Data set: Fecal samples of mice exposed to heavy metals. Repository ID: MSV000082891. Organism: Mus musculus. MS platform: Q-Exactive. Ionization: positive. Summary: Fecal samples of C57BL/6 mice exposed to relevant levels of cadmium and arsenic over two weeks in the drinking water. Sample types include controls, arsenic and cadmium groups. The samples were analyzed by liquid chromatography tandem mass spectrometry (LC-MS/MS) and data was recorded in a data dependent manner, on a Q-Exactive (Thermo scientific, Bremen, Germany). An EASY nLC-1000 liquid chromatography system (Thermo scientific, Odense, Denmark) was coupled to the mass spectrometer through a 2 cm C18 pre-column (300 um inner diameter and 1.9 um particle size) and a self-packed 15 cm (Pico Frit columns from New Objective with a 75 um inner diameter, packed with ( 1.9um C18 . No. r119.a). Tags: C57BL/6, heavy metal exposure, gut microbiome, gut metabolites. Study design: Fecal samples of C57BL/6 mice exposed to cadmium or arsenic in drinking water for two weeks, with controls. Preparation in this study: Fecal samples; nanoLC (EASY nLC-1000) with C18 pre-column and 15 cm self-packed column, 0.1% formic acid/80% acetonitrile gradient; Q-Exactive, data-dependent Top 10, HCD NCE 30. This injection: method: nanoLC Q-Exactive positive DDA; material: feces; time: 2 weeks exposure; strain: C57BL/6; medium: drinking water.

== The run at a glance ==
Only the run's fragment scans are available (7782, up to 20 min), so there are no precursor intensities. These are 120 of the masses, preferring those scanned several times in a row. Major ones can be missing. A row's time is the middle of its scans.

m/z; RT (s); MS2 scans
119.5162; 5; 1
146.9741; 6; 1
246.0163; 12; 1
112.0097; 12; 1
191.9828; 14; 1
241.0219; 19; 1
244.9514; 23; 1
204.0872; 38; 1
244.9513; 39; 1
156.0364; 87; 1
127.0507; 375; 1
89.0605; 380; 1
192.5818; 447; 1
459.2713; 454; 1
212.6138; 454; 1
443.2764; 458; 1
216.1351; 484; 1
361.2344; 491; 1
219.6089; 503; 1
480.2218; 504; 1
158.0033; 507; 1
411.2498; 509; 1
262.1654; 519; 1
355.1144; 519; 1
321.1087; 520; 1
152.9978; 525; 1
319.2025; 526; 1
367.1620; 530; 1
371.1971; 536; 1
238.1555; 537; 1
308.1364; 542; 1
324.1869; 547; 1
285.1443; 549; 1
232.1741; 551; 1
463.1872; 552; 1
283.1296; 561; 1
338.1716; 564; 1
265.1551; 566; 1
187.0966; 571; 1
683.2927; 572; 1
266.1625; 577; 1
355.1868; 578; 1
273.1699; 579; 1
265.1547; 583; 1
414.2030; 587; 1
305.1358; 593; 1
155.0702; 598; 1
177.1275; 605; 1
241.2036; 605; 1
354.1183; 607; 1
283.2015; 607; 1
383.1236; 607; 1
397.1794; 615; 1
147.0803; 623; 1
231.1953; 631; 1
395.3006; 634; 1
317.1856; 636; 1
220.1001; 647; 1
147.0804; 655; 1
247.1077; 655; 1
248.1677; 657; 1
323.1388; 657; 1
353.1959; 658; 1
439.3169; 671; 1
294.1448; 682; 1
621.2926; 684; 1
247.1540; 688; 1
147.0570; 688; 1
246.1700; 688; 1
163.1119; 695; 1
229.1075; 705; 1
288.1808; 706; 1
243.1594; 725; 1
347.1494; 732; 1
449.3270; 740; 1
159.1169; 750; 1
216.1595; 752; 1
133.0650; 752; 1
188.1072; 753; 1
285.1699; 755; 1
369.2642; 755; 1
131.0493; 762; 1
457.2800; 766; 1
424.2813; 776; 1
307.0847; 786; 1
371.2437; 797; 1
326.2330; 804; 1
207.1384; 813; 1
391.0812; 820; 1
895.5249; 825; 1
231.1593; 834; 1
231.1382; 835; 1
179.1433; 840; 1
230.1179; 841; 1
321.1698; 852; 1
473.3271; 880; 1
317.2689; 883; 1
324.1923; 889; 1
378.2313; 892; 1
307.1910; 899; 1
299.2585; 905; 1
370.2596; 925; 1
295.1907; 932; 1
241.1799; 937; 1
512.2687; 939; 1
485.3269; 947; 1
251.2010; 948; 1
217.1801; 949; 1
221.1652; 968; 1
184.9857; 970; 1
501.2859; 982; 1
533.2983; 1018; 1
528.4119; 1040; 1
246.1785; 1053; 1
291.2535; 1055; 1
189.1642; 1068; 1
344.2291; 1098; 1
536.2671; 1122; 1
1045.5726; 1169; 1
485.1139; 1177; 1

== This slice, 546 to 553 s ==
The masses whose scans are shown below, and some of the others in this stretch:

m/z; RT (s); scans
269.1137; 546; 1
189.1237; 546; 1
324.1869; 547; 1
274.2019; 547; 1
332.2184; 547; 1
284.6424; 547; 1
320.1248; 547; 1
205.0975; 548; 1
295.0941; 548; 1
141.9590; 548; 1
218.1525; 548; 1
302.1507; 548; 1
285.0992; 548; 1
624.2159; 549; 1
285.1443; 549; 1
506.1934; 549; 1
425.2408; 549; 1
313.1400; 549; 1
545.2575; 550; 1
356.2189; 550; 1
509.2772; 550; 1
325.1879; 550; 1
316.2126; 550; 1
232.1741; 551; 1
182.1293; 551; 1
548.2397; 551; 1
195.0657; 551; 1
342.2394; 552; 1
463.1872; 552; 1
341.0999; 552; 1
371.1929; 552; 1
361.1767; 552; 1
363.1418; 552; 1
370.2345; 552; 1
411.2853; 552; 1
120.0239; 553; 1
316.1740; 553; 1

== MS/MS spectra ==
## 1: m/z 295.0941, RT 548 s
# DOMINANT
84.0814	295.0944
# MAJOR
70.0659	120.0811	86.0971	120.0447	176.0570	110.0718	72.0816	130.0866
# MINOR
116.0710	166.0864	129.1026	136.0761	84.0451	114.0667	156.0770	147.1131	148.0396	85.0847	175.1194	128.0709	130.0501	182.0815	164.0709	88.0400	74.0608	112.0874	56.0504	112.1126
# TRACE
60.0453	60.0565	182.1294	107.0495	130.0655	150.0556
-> Ion formula probably C13H15N2O6+. May be an in-source fragment.
Fragment ions:
m/z 56.0504 C3H6N+
m/z 60.0453 C2H6NO+
m/z 70.0659 C4H8N+
m/z 72.0816 C4H10N+
m/z 74.0608 C3H8NO+
m/z 84.0451 C4H6NO+
m/z 84.0814 C5H10N+
m/z 88.0400 C3H6NO2+
m/z 107.0495 C7H7O+
m/z 116.0710 C5H10NO2+
m/z 120.0447 C7H6NO+
m/z 120.0811 C8H10N+
m/z 128.0709 C6H10NO2+
m/z 130.0501 C5H8NO3+
m/z 130.0655 C9H8N+
m/z 136.0761 C8H10NO+
m/z 148.0396 C8H6NO2+
m/z 150.0556 C8H8NO2+
m/z 164.0709 C9H10NO2+
m/z 166.0864 C9H12NO2+
m/z 176.0570 C6H10NO5+
m/z 182.0815 C9H12NO3+
m/z 295.0944 C13H15N2O6+ precursor

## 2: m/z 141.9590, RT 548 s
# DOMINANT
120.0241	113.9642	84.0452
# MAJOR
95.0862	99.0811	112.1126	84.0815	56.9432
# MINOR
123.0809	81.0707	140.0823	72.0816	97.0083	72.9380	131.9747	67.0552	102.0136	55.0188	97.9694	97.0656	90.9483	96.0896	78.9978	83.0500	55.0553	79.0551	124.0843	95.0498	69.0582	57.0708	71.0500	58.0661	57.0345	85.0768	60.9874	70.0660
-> Likely iron adduct ion: FeC3H4NO2+. This scan alone may not settle the call.

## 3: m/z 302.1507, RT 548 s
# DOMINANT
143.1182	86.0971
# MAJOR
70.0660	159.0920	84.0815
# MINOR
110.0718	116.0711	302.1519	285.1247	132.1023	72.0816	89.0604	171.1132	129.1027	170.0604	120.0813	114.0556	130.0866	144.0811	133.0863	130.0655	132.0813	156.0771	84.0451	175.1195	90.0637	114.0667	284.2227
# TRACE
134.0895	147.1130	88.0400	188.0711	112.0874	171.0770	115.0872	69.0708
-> The ion is C16H20N3O3+.
Fragment ions:
m/z 70.0660 C4H8N+
m/z 72.0816 C4H10N+
m/z 84.0451 C4H6NO+
m/z 84.0815 C5H10N+
m/z 86.0971 C5H12N+
m/z 88.0400 C3H6NO2+
m/z 110.0718 C5H8N3+
m/z 114.0556 C5H8NO2+
m/z 114.0667 C4H8N3O+
m/z 116.0711 C5H10NO2+
m/z 120.0813 C8H10N+
m/z 129.1027 C6H13N2O+
m/z 130.0655 C9H8N+
m/z 130.0866 C6H12NO2+
m/z 132.0813 C9H10N+
m/z 132.1023 C6H14NO2+
m/z 143.1182 C7H15N2O+
m/z 144.0811 C10H10N+
m/z 147.1130 C6H15N2O2+
m/z 156.0771 C6H10N3O2+
m/z 159.0920 C10H11N2+
m/z 170.0604 C11H8NO+
m/z 171.1132 C8H15N2O2+
m/z 285.1247 C16H17N2O3+
m/z 302.1519 C16H20N3O3+ precursor

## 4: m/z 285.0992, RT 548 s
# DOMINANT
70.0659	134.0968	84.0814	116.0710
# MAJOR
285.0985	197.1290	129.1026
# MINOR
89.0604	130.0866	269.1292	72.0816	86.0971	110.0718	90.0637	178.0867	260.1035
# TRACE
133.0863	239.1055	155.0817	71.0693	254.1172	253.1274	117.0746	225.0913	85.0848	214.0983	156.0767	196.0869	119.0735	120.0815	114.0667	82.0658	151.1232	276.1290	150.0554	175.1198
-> Fragments with one fitting formula: 134.0968 C9H12N+, 130.0866 C6H12NO2+, 129.1026 C6H13N2O+, 116.0710 C5H10NO2+, 110.0718 C5H8N3+, 89.0604 C4H9O2+, 86.0971 C5H12N+, 84.0814 C5H10N+, 72.0816 C4H10N+, 70.0659 C4H8N+. Candidate ion formulas, none certain: C14H13N4O3+ 0.23.

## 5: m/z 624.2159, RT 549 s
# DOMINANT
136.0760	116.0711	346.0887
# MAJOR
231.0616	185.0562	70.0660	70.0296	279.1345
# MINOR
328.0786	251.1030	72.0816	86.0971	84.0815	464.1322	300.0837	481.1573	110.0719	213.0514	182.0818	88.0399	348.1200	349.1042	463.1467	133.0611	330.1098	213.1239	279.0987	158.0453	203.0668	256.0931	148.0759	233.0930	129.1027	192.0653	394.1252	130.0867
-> Ion C26H34N5O13+, likely [M+H]+ of C26H33N5O13; structure open.
Fragment ions:
m/z 70.0296 C3H4NO+
m/z 70.0660 C4H8N+
m/z 72.0816 C4H10N+
m/z 84.0815 C5H10N+
m/z 86.0971 C5H12N+
m/z 88.0399 C3H6NO2+
m/z 110.0719 C5H8N3+
m/z 116.0711 C5H10NO2+
m/z 129.1027 C6H13N2O+
m/z 130.0867 C6H12NO2+
m/z 133.0611 C4H9N2O3+
m/z 136.0760 C8H10NO+
m/z 148.0759 C9H10NO+
m/z 158.0453 C6H8NO4+
m/z 182.0818 C9H12NO3+
m/z 185.0562 C7H9N2O4+
m/z 203.0668 C7H11N2O5+
m/z 213.0514 C8H9N2O5+
m/z 213.1239 C10H17N2O3+
m/z 231.0616 C8H11N2O6+
m/z 233.0930 C12H13N2O3+
m/z 251.1030 C12H15N2O4+
m/z 256.0931 C10H14N3O5+
m/z 279.0987 C13H15N2O5+
m/z 279.1345 C14H19N2O4+
m/z 300.0837 C11H14N3O7+
m/z 330.1098 C16H16N3O5+
m/z 346.0887 C12H16N3O9+
m/z 348.1200 C16H18N3O6+
m/z 349.1042 C16H17N2O7+
m/z 394.1252 C17H20N3O8+
m/z 464.1322 C20H22N3O10+
m/z 481.1573 C20H25N4O10+

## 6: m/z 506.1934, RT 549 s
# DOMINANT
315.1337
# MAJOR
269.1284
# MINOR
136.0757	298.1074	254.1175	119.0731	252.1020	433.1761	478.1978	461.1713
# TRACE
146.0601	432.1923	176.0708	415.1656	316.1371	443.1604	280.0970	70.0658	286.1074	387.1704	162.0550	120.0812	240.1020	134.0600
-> Ion C27H28N3O7+, likely [M+H]+ of C27H27N3O7; structure open. Likely class: Carboxylic acids and derivatives.
Structure candidates for C27H27N3O7 [M+H]+, most likely first:
NC1Cc2ccc(O)c(c2)Oc2ccc(cc2)CC(C(=O)O)NC(=O)C(Cc2ccc(O)cc2)NC1=O (in silico): 0.14
NC1Cc2ccc(cc2)Oc2cc(ccc2O)CC(C(=O)O)N=C(O)C(Cc2ccc(O)cc2)N=C1O (in silico): 0.03
something else: 0.83
Fragment ions:
m/z 119.0731 C8H9N+•
m/z 136.0757 C8H10NO+
m/z 146.0601 C9H8NO+
m/z 176.0708 C10H10NO2+
m/z 252.1020 C16H14NO2+
m/z 298.1074 C17H16NO4+
m/z 315.1337 C14H21NO7+•
m/z 432.1923 C25H26N3O4+
m/z 433.1761 C25H25N2O5+
m/z 461.1713 C26H25N2O6+
m/z 478.1978 C26H28N3O6+

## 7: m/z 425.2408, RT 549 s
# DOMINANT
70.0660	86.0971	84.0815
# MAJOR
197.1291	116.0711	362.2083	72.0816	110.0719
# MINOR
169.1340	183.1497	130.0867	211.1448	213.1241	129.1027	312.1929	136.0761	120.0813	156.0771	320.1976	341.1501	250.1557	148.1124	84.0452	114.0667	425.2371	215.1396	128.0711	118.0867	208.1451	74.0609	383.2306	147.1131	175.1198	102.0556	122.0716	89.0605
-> Ion formula probably C20H33N4O6+.
Fragment ions:
m/z 70.0660 C4H8N+
m/z 72.0816 C4H10N+
m/z 74.0609 C3H8NO+
m/z 84.0452 C4H6NO+
m/z 84.0815 C5H10N+
m/z 86.0971 C5H12N+
m/z 89.0605 C4H9O2+
m/z 102.0556 C4H8NO2+
m/z 110.0719 C5H8N3+
m/z 114.0667 C4H8N3O+
m/z 116.0711 C5H10NO2+
m/z 118.0867 C5H12NO2+
m/z 120.0813 C8H10N+
m/z 122.0716 C6H8N3+
m/z 128.0711 C6H10NO2+
m/z 129.1027 C6H13N2O+
m/z 130.0867 C6H12NO2+
m/z 136.0761 C8H10NO+
m/z 147.1131 C6H15N2O2+
m/z 148.1124 C10H14N+
m/z 156.0771 C6H10N3O2+
m/z 169.1340 C9H17N2O+
m/z 175.1198 C6H15N4O2+
m/z 183.1497 C10H19N2O+
m/z 197.1291 C10H17N2O2+
m/z 208.1451 C11H18N3O+
m/z 211.1448 C11H19N2O2+
m/z 213.1241 C10H17N2O3+
m/z 215.1396 C10H19N2O3+
m/z 250.1557 C13H20N3O2+
m/z 312.1929 C15H26N3O4+
m/z 320.1976 C17H26N3O3+
m/z 362.2083 C19H28N3O4+
m/z 383.2306 C18H31N4O5+
m/z 425.2371 C20H33N4O6+ precursor

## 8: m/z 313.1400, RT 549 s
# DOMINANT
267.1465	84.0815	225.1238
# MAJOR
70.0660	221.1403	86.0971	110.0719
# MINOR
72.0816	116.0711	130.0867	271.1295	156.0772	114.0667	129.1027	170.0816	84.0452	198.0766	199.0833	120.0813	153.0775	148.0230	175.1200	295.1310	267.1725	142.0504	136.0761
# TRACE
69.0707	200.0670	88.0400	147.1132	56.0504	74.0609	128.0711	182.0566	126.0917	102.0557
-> Ion formula probably C14H21N2O6+.
Fragment ions:
m/z 56.0504 C3H6N+
m/z 69.0707 C5H9+
m/z 70.0660 C4H8N+
m/z 72.0816 C4H10N+
m/z 74.0609 C3H8NO+
m/z 84.0452 C4H6NO+
m/z 84.0815 C5H10N+
m/z 86.0971 C5H12N+
m/z 88.0400 C3H6NO2+
m/z 116.0711 C5H10NO2+
m/z 120.0813 C8H10N+
m/z 129.1027 C6H13N2O+
m/z 130.0867 C6H12NO2+
m/z 136.0761 C8H10NO+
m/z 142.0504 C6H8NO3+
m/z 147.1132 C6H15N2O2+
m/z 170.0816 C8H12NO3+
m/z 198.0766 C9H12NO4+
m/z 225.1238 C11H17N2O3+
m/z 271.1295 C12H19N2O5+
m/z 295.1310 C14H19N2O5+

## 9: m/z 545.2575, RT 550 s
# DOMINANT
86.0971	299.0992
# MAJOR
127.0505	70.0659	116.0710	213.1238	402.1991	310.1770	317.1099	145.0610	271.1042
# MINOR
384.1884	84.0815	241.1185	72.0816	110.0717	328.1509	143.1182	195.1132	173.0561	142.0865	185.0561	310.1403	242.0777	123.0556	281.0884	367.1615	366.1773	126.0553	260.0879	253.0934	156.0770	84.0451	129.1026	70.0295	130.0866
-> Ion C22H37N6O10+, likely [M+H]+ of C22H36N6O10; structure open.
Fragment ions:
m/z 70.0295 C3H4NO+
m/z 70.0659 C4H8N+
m/z 72.0816 C4H10N+
m/z 84.0451 C4H6NO+
m/z 84.0815 C5H10N+
m/z 86.0971 C5H12N+
m/z 110.0717 C5H8N3+
m/z 116.0710 C5H10NO2+
m/z 123.0556 C6H7N2O+
m/z 126.0553 C6H8NO2+
m/z 127.0505 C5H7N2O2+
m/z 129.1026 C6H13N2O+
m/z 130.0866 C6H12NO2+
m/z 142.0865 C7H12NO2+
m/z 143.1182 C7H15N2O+
m/z 145.0610 C5H9N2O3+
m/z 156.0770 C6H10N3O2+
m/z 173.0561 C6H9N2O4+
m/z 185.0561 C7H9N2O4+
m/z 195.1132 C10H15N2O2+
m/z 213.1238 C10H17N2O3+
m/z 241.1185 C11H17N2O4+
m/z 242.0777 C9H12N3O5+
m/z 260.0879 C9H14N3O6+
m/z 310.1403 C14H20N3O5+
m/z 310.1770 C15H24N3O4+
m/z 317.1099 C11H17N4O7+
m/z 328.1509 C14H22N3O6+
m/z 402.1991 C16H28N5O7+

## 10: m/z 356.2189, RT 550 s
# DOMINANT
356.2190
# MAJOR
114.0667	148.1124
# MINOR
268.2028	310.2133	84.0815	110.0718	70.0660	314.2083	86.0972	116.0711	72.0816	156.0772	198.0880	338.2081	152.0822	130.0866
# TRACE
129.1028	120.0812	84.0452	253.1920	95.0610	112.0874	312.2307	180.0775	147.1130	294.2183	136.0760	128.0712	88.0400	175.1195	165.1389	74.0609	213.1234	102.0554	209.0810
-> [M+H]+ of C17H29N3O5; best candidate, uncertain: N(alpha)-acetyl-N(tele)-(1,4-dihydroxynonan-3-yl)-histidine, CCCCCC(O)C(CCO)n1cnc(CC(NC(C)=O)C(=O)O)c1.
Structure candidates for C17H29N3O5 [M+H]+, most likely first:
N(alpha)-acetyl-N(tele)-(1,4-dihydroxynonan-3-yl)-histidine, CCCCCC(O)C(CCO)n1cnc(CC(NC(C)=O)C(=O)O)c1: 0.54
something else: 0.46
Fragment ions:
m/z 70.0660 C4H8N+
m/z 72.0816 C4H10N+
m/z 74.0609 C3H8NO+
m/z 84.0452 C4H6NO+
m/z 84.0815 C5H10N+
m/z 86.0972 C5H12N+
m/z 88.0400 C3H6NO2+
m/z 95.0610 C5H7N2+
m/z 102.0554 C4H8NO2+
m/z 110.0718 C5H8N3+
m/z 112.0874 C5H10N3+
m/z 114.0667 C4H8N3O+
m/z 116.0711 C5H10NO2+
m/z 120.0812 C8H10N+
m/z 128.0712 C6H10NO2+
m/z 129.1028 C6H13N2O+
m/z 130.0866 C6H12NO2+
m/z 136.0760 C8H10NO+
m/z 147.1130 C6H15N2O2+
m/z 148.1124 C10H14N+
m/z 152.0822 C7H10N3O+
m/z 156.0772 C6H10N3O2+
m/z 165.1389 C10H17N2+
m/z 180.0775 C8H10N3O2+
m/z 198.0880 C8H12N3O3+
m/z 209.0810 C11H13O4+
m/z 213.1234 C10H17N2O3+
m/z 253.1920 C14H25N2O2+
m/z 268.2028 C14H26N3O2+
m/z 294.2183 C16H28N3O2+
m/z 310.2133 C16H28N3O3+
m/z 312.2307 C16H30N3O3+
m/z 314.2083 C15H28N3O4+
m/z 338.2081 C17H28N3O4+
m/z 356.2190 C17H30N3O5+ precursor

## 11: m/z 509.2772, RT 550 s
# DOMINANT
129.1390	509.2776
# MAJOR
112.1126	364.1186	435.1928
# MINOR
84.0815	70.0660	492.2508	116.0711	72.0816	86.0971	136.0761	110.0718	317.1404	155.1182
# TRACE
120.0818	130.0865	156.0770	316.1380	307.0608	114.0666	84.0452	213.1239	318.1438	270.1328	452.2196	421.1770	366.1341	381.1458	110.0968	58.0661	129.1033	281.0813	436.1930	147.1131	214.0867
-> Ion C28H37N4O5+, likely [M+H]+ of C28H36N4O5; structure open.
Fragment ions:
m/z 70.0660 C4H8N+
m/z 72.0816 C4H10N+
m/z 84.0452 C4H6NO+
m/z 84.0815 C5H10N+
m/z 86.0971 C5H12N+
m/z 110.0718 C5H8N3+
m/z 112.1126 C7H14N+
m/z 114.0666 C4H8N3O+
m/z 116.0711 C5H10NO2+
m/z 120.0818 C8H10N+
m/z 129.1390 C7H17N2+
m/z 130.0865 C6H12NO2+
m/z 136.0761 C8H10NO+
m/z 155.1182 C8H15N2O+
m/z 156.0770 C6H10N3O2+
m/z 213.1239 C10H17N2O3+
m/z 307.0608 C18H11O5+
m/z 364.1186 C21H18NO5+
m/z 435.1928 C25H27N2O5+
m/z 492.2508 C28H34N3O5+
m/z 509.2776 C28H37N4O5+ precursor

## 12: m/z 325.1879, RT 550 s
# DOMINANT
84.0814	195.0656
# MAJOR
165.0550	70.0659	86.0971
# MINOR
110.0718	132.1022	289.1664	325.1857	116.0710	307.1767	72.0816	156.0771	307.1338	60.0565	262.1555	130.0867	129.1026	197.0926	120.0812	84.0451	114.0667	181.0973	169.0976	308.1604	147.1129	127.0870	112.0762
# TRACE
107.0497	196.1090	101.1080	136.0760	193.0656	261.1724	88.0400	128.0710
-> Ion C15H25N4O4+, likely [M+H]+ of C15H24N4O4; structure open. Likely class: Carboxylic acids and derivatives.
Structure candidates for C15H24N4O4 [M+H]+, most likely first:
CC(C)Cc1cc(C(=O)NC(CCCCN)C(=O)O)nc(=O)[nH]1 (in silico): 0.11
something else: 0.89
Fragment ions:
m/z 70.0659 C4H8N+
m/z 72.0816 C4H10N+
m/z 84.0451 C4H6NO+
m/z 84.0814 C5H10N+
m/z 86.0971 C5H12N+
m/z 101.1080 C5H13N2+
m/z 107.0497 C7H7O+
m/z 110.0718 C5H8N3+
m/z 114.0667 C4H8N3O+
m/z 116.0710 C5H10NO2+
m/z 120.0812 C8H10N+
m/z 127.0870 C6H11N2O+
m/z 129.1026 C6H13N2O+
m/z 130.0867 C6H12NO2+
m/z 132.1022 C6H14NO2+
m/z 147.1129 C6H15N2O2+
m/z 156.0771 C6H10N3O2+
m/z 165.0550 C9H9O3+
m/z 169.0976 C8H13N2O2+
m/z 181.0973 C9H13N2O2+
m/z 195.0656 C10H11O4+
m/z 196.1090 C9H14N3O2+
m/z 197.0926 C9H13N2O3+
m/z 262.1555 C14H20N3O2+
m/z 289.1664 C15H21N4O2+
m/z 307.1767 C15H23N4O3+
m/z 308.1604 C15H22N3O4+
m/z 325.1857 C15H25N4O4+ precursor

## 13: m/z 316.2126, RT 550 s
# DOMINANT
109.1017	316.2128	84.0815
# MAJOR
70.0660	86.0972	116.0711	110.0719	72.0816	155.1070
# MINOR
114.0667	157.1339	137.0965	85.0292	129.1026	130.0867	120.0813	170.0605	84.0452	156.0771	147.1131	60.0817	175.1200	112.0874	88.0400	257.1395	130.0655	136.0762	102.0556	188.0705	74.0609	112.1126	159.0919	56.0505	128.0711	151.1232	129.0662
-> A weak lead: CAR 9:1;O, C16H29NO5, [M+H]+.
Fragment ions:
m/z 56.0505 C3H6N+
m/z 60.0817 C3H10N+
m/z 70.0660 C4H8N+
m/z 72.0816 C4H10N+
m/z 74.0609 C3H8NO+
m/z 84.0452 C4H6NO+
m/z 84.0815 C5H10N+
m/z 85.0292 C4H5O2+
m/z 86.0972 C5H12N+
m/z 88.0400 C3H6NO2+
m/z 102.0556 C4H8NO2+
m/z 109.1017 C8H13+
m/z 112.1126 C7H14N+
m/z 116.0711 C5H10NO2+
m/z 120.0813 C8H10N+
m/z 128.0711 C6H10NO2+
m/z 130.0655 C9H8N+
m/z 130.0867 C6H12NO2+
m/z 136.0762 C8H10NO+
m/z 137.0965 C9H13O+
m/z 155.1070 C9H15O2+
m/z 257.1395 C13H21O5+
m/z 316.2128 C16H30NO5+ precursor

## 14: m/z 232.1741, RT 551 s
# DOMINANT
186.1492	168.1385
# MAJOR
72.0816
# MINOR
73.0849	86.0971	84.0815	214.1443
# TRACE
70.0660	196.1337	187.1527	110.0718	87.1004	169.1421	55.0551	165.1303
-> Ion C11H23N2O3+, likely [M+H]+ of C11H22N2O3; structure open. Likely class: Carboxylic acids and derivatives. What was isolated is the M+1 isotope of that ion.

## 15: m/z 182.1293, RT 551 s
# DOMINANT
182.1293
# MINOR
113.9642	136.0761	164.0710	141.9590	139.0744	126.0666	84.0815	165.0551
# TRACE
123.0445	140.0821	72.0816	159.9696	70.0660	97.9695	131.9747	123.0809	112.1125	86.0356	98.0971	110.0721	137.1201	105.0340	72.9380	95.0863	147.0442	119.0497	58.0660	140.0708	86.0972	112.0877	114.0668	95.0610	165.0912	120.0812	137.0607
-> Ion C9H16N3O+, likely [M+H]+ of C9H15N3O; structure open.

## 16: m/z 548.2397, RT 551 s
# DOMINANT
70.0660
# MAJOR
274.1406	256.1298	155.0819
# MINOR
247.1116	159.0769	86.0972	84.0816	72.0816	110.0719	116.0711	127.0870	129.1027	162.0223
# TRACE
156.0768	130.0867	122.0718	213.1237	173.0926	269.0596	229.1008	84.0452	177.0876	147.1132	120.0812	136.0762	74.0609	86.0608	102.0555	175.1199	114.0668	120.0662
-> Ion formula probably C22H38N5O9S+.
Fragment ions:
m/z 70.0660 C4H8N+
m/z 72.0816 C4H10N+
m/z 84.0816 C5H10N+
m/z 86.0972 C5H12N+
m/z 110.0719 C5H8N3+
m/z 116.0711 C5H10NO2+
m/z 127.0870 C6H11N2O+
m/z 129.1027 C6H13N2O+
m/z 155.0819 C7H11N2O2+
m/z 156.0768 C6H10N3O2+
m/z 159.0769 C6H11N2O3+
m/z 162.0223 C5H8NO3S+
m/z 247.1116 C10H19N2O3S+
m/z 256.1298 C11H18N3O4+
m/z 274.1406 C11H20N3O5+

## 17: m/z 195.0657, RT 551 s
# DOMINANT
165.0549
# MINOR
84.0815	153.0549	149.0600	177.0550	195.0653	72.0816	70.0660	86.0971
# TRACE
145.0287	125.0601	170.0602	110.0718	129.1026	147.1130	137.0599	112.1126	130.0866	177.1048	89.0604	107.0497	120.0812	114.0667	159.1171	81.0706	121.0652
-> Precursor loses H2O to 177.0550, CH2O to 165.0549, C2H2O to 153.0549, CH2O2 to 149.0600.

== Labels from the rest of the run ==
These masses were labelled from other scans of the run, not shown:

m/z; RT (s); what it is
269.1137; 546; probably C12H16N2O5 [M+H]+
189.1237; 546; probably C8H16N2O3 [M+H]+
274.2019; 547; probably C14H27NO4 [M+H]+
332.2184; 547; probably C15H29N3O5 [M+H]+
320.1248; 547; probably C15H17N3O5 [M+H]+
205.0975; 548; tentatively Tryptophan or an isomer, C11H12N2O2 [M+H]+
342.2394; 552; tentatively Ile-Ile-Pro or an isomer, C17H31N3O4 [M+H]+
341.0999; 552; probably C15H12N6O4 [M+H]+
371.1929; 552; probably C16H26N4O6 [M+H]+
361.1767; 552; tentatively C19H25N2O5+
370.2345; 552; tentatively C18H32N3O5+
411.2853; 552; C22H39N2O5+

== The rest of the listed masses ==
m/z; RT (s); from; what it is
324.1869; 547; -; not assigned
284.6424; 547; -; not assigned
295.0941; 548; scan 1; tentatively C13H15N2O6+
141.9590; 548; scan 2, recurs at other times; probably an iron adduct ion (perhaps background, or a peak's tail)
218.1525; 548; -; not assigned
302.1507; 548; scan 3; C16H20N3O3+
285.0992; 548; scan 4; not assigned
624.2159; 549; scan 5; probably C26H33N5O13 [M+H]+
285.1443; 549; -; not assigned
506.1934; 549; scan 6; probably C27H27N3O7 [M+H]+
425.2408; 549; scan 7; tentatively C20H33N4O6+
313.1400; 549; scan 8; tentatively C14H21N2O6+
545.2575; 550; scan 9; probably C22H36N6O10 [M+H]+
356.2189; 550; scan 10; tentatively N(alpha)-acetyl-N(tele)-(1,4-dihydroxynonan-3-yl)-histidine, C17H29N3O5 [M+H]+
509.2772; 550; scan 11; probably C28H36N4O5 [M+H]+
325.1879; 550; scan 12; probably C15H24N4O4 [M+H]+
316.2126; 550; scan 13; tentatively CAR 9:1;O, C16H29NO5 [M+H]+
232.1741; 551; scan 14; perhaps an isotope peak of C11H23N2O3+
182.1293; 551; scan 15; probably C9H15N3O [M+H]+
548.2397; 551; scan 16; tentatively C22H38N5O9S+
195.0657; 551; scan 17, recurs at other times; not assigned (perhaps background, or a peak's tail)
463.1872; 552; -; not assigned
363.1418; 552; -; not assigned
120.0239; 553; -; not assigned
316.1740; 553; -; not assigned